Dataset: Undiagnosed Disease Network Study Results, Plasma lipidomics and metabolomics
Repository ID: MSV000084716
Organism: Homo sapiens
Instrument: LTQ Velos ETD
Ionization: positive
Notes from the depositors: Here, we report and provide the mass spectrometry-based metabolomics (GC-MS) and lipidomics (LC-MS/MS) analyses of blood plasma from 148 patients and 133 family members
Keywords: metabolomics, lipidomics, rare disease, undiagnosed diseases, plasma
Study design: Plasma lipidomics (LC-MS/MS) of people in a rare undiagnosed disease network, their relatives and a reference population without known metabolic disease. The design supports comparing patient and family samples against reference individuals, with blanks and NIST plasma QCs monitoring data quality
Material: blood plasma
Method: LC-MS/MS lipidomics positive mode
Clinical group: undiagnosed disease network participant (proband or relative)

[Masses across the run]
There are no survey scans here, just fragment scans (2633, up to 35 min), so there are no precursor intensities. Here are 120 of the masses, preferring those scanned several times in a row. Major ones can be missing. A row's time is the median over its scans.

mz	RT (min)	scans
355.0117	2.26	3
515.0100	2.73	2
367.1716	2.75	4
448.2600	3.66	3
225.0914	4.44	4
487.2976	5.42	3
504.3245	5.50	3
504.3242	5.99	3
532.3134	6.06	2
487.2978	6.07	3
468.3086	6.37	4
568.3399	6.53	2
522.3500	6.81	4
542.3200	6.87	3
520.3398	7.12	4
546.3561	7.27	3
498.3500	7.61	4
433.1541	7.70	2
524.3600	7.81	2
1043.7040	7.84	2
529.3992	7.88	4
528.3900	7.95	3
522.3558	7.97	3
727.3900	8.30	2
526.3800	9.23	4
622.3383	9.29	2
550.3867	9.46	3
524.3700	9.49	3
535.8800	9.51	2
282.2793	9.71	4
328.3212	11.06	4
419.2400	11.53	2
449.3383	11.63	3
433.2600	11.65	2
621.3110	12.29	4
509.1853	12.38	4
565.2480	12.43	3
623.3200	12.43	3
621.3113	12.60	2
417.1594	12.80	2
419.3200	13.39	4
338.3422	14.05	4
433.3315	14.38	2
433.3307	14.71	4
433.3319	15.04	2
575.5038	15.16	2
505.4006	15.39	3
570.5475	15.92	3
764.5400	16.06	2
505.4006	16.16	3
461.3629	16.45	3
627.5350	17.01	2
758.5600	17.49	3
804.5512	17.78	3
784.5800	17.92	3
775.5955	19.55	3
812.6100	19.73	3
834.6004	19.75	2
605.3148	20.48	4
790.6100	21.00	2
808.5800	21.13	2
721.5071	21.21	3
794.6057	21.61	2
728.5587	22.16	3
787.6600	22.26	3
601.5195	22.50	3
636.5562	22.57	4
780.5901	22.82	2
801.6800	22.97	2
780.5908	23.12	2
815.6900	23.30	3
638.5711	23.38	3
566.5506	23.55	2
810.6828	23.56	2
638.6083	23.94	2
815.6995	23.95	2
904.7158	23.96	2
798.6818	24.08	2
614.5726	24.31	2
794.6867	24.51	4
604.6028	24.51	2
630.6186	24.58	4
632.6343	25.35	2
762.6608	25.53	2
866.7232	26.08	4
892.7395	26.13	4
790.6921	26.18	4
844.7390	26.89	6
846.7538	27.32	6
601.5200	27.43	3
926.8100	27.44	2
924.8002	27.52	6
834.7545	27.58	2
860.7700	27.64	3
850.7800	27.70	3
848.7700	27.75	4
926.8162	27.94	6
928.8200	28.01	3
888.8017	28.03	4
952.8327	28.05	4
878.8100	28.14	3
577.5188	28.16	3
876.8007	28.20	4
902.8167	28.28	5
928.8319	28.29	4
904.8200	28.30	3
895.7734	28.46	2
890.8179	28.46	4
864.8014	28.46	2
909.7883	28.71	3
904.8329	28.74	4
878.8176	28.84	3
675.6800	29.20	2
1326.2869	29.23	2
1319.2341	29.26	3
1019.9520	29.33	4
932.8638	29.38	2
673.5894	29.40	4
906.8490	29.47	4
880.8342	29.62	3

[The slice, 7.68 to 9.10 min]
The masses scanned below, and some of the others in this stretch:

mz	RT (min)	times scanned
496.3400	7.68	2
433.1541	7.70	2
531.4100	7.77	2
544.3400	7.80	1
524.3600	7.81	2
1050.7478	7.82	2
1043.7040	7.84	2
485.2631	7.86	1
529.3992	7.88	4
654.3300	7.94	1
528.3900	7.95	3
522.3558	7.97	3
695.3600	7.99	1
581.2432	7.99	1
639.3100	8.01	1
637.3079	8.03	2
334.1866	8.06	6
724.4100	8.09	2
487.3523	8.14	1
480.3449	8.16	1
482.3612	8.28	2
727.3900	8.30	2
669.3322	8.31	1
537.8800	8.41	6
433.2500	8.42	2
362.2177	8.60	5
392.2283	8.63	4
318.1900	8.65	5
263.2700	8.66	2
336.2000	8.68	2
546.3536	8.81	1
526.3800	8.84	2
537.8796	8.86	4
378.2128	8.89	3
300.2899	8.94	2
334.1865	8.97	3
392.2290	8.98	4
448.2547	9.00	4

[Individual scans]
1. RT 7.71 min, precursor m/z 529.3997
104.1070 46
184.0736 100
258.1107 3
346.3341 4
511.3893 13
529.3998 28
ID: Losses from the precursor: H2O to 511.3893. By mass alone: 104.1070 C5H14NO+. Often a marker: 104.1070 (choline); isomers are possible. Tentative formulas, best first: C32H53N2O4+, score 0.82; C25H58N2O7P+, score 0.15. The first would be C32H52N2O4 as [M+H]+. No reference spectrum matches.

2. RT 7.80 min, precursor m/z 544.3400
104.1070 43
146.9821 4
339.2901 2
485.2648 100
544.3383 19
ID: Likely the lipid LPC 18:1 (C26H52NO7P, [M+Na]+). Another ion of the same compound would help confirm this.

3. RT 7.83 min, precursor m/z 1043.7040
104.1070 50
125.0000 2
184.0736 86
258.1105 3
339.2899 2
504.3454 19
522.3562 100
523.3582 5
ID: The ion is C52H105N2O14P2+.

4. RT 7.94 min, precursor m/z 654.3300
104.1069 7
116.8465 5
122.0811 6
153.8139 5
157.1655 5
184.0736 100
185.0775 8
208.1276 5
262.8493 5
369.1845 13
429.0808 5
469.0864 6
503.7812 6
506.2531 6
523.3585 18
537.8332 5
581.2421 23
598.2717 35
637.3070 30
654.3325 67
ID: Peaks explained: 637.3070 C33H51O8P2+, 598.2717 C29H46NO8P2+, 184.0736 C5H15NO4P+. Ion formula probably C33H54NO8P2+.

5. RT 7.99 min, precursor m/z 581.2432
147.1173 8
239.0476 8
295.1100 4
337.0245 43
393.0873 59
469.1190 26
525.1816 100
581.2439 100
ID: Losses from the precursor: C4H8 to 525.1816. By mass alone: 147.1173 C11H15+. Tentative formulas, best first: C29H43O8P2+, score 0.12. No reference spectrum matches.

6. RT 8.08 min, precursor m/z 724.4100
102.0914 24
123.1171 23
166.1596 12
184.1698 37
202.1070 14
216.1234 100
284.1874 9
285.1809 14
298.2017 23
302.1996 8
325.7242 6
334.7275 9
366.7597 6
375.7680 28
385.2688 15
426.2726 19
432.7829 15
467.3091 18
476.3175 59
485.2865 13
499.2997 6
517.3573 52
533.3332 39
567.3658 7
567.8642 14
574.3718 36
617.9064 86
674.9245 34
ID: By mass alone: 166.1596 C11H20N+, 123.1171 C9H15+, 102.0914 C5H12NO+. No confident formula. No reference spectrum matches.

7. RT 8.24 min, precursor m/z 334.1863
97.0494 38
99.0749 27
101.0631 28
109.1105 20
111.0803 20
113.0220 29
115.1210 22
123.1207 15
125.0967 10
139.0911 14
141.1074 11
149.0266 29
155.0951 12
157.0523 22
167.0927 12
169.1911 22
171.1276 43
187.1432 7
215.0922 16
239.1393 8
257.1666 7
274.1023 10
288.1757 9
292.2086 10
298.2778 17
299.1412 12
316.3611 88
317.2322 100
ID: By mass alone: 167.0927 C7H11N4O+, 125.0967 C8H13O+, 111.0803 C7H11O+. No confident formula. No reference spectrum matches.

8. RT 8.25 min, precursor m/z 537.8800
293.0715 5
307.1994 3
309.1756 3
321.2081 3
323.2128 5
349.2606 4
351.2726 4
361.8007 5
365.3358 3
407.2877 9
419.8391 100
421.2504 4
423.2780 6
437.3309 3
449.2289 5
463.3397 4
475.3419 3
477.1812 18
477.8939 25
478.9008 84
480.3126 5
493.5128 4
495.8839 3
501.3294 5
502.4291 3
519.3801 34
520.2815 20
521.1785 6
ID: Likely inorganic or metal-containing ion.

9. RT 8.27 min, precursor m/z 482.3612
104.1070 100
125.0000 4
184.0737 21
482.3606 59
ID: Likely the lipid LPC O-16:0 (C24H52NO6P, [M+H]+).

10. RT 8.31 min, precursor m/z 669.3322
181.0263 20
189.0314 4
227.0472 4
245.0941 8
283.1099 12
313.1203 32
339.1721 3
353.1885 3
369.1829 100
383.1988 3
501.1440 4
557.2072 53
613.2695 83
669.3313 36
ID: Losses from the precursor: C4H8 to 613.2695. Tentative formulas, best first: C41H46N2NaO5+, score 0.10. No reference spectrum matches.

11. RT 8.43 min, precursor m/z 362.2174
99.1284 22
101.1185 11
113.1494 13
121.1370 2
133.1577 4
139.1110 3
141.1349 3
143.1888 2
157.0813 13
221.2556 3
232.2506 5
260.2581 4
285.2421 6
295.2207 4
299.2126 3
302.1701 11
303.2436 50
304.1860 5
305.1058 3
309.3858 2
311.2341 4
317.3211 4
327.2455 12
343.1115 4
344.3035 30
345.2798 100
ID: The ion is C17H32NO7+. This scan alone may not settle the call.

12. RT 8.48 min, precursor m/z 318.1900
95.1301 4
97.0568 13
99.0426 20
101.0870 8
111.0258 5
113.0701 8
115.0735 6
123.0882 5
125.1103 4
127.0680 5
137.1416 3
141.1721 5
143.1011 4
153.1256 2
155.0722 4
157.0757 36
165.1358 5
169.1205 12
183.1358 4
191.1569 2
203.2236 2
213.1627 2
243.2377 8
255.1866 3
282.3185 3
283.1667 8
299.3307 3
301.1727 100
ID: Ion formula probably C15H28NO6+. This scan alone may not settle the call. Much of the strong signal is not assigned to this ion.

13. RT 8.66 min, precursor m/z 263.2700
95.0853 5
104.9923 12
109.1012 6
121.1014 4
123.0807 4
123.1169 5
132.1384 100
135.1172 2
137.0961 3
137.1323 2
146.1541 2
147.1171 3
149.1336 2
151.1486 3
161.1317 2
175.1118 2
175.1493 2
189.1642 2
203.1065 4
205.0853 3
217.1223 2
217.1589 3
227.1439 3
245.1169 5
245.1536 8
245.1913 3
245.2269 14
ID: Fragments: 132.1384 C7H18NO+, 109.1012 C8H13+. Ion formula probably C14H35N2O2+.

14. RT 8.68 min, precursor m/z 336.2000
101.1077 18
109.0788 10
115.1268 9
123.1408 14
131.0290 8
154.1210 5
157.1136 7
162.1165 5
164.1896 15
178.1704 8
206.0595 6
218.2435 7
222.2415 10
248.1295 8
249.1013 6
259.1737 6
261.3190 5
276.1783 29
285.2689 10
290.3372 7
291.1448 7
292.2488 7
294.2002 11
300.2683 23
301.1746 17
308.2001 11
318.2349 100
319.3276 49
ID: Losses from the precursor: C2H4O2 to 276.1783. By mass alone: 101.1077 C5H13N2+. No confident formula. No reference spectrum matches.

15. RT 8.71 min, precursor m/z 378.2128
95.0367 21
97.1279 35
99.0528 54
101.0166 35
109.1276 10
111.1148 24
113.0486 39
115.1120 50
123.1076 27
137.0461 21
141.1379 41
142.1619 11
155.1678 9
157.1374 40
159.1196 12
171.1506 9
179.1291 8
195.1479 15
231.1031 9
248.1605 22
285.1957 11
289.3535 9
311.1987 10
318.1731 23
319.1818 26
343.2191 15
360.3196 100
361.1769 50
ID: Ion formula probably C17H32NO8+. This scan alone may not settle the call.

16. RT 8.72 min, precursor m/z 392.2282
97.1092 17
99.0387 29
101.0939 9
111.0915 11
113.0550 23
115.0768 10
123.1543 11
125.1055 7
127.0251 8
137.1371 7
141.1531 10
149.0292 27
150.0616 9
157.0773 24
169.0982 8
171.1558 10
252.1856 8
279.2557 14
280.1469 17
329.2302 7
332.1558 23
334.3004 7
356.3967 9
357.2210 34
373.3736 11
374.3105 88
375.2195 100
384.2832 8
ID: Ion formula probably C18H34NO8+. This scan alone may not settle the call.

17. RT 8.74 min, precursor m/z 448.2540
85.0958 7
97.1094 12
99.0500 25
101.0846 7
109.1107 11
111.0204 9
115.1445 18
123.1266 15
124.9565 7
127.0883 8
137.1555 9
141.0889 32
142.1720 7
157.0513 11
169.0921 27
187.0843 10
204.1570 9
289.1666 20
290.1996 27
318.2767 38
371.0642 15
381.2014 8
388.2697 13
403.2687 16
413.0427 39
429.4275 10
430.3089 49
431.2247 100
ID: By mass alone: 157.0513 C8H5N4+. No confident formula. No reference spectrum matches.

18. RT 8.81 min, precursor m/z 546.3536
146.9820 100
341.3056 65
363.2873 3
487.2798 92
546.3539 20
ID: Losses from the precursor: C3H9N to 487.2798. Fragments: 487.2798 C23H45NaO7P+, 341.3056 C21H41O3+, 146.9820 C2H5NaO4P+. Likely the lipid LPC 18:0 (C26H54NO7P, [M+Na]+).

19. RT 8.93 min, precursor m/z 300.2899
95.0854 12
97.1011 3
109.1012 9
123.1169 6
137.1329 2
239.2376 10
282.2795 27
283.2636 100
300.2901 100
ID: Losses from the precursor: NH3 to 283.2636, H2O to 282.2795. Peaks explained: 283.2636 C18H35O2+, 282.2795 C18H36NO+, 239.2376 C16H31O+, 95.0854 C7H11+. Likely Palmitoylethanolamide, CCCCCCCCCCCCCCCC(=O)NCCO or a close isomer (C18H37NO2, [M+H]+).

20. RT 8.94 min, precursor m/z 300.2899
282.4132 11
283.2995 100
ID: The ion is C18H38NO2+. Much of the strong signal is not assigned to this ion.

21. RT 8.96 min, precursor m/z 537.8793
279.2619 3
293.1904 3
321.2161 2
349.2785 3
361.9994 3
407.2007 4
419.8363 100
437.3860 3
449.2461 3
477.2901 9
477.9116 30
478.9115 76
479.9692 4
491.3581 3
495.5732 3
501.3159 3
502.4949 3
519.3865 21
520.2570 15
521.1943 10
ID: Likely inorganic or metal-containing ion. This scan alone may not settle the call.

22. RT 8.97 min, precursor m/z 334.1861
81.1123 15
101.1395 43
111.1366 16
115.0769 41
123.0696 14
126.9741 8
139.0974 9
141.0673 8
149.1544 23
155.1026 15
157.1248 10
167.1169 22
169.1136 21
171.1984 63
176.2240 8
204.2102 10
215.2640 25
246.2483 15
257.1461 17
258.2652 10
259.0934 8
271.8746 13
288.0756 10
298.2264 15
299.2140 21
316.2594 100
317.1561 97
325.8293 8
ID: By mass alone: 139.0974 C6H11N4+. No confident formula. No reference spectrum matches.

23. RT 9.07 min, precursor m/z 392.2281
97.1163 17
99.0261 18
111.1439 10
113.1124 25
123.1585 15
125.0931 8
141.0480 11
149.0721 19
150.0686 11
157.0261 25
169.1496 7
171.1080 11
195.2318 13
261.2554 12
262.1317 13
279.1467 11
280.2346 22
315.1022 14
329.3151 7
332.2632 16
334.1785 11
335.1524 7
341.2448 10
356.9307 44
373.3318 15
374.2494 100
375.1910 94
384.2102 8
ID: Ion formula probably C18H34NO8+. This scan alone may not settle the call.

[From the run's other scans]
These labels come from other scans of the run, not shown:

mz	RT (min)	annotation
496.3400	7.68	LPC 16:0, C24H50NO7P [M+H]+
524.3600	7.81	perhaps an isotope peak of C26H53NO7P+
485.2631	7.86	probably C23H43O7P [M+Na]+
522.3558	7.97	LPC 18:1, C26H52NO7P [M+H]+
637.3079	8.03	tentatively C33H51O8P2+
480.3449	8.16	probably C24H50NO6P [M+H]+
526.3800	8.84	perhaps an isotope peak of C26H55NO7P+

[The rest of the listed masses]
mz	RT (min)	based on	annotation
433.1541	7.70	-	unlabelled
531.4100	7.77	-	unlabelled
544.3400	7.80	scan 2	likely LPC 18:1, C26H52NO7P [M+Na]+
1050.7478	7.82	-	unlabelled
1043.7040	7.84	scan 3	C52H105N2O14P2+
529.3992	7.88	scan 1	unlabelled
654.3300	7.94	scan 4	tentatively C33H54NO8P2+
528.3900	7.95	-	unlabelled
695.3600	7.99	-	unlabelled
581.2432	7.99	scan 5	unlabelled
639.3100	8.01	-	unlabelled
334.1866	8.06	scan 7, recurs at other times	unlabelled (perhaps background, or a peak's tail)
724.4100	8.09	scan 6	unlabelled
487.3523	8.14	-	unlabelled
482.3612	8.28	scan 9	likely LPC O-16:0, C24H52NO6P [M+H]+
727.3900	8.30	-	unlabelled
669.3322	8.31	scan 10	unlabelled
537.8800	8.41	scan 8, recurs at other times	probably an inorganic or metal-containing ion (perhaps background, or a peak's tail)
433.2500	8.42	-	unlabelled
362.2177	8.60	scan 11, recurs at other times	probably C17H32NO7+ (perhaps background, or a peak's tail)
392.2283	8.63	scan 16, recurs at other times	tentatively C18H34NO8+ (perhaps background, or a peak's tail)
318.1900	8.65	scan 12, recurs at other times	tentatively C15H28NO6+ (the spectrum may be mixed) (perhaps background, or a peak's tail)
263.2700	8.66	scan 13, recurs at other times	tentatively C14H35N2O2+ (perhaps background, or a peak's tail)
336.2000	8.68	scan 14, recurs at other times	unlabelled (perhaps background, or a peak's tail)
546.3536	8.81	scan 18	likely LPC 18:0, C26H54NO7P [M+Na]+
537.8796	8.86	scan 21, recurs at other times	probably an inorganic or metal-containing ion (perhaps background, or a peak's tail)
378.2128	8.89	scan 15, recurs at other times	tentatively C17H32NO8+ (perhaps background, or a peak's tail)
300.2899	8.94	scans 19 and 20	likely Palmitoylethanolamide or an isomer, C18H37NO2 [M+H]+
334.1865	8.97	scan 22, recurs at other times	unlabelled (perhaps background, or a peak's tail)
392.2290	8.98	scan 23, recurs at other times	tentatively C18H34NO8+ (perhaps background, or a peak's tail)
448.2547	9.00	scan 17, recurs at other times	unlabelled (perhaps background, or a peak's tail)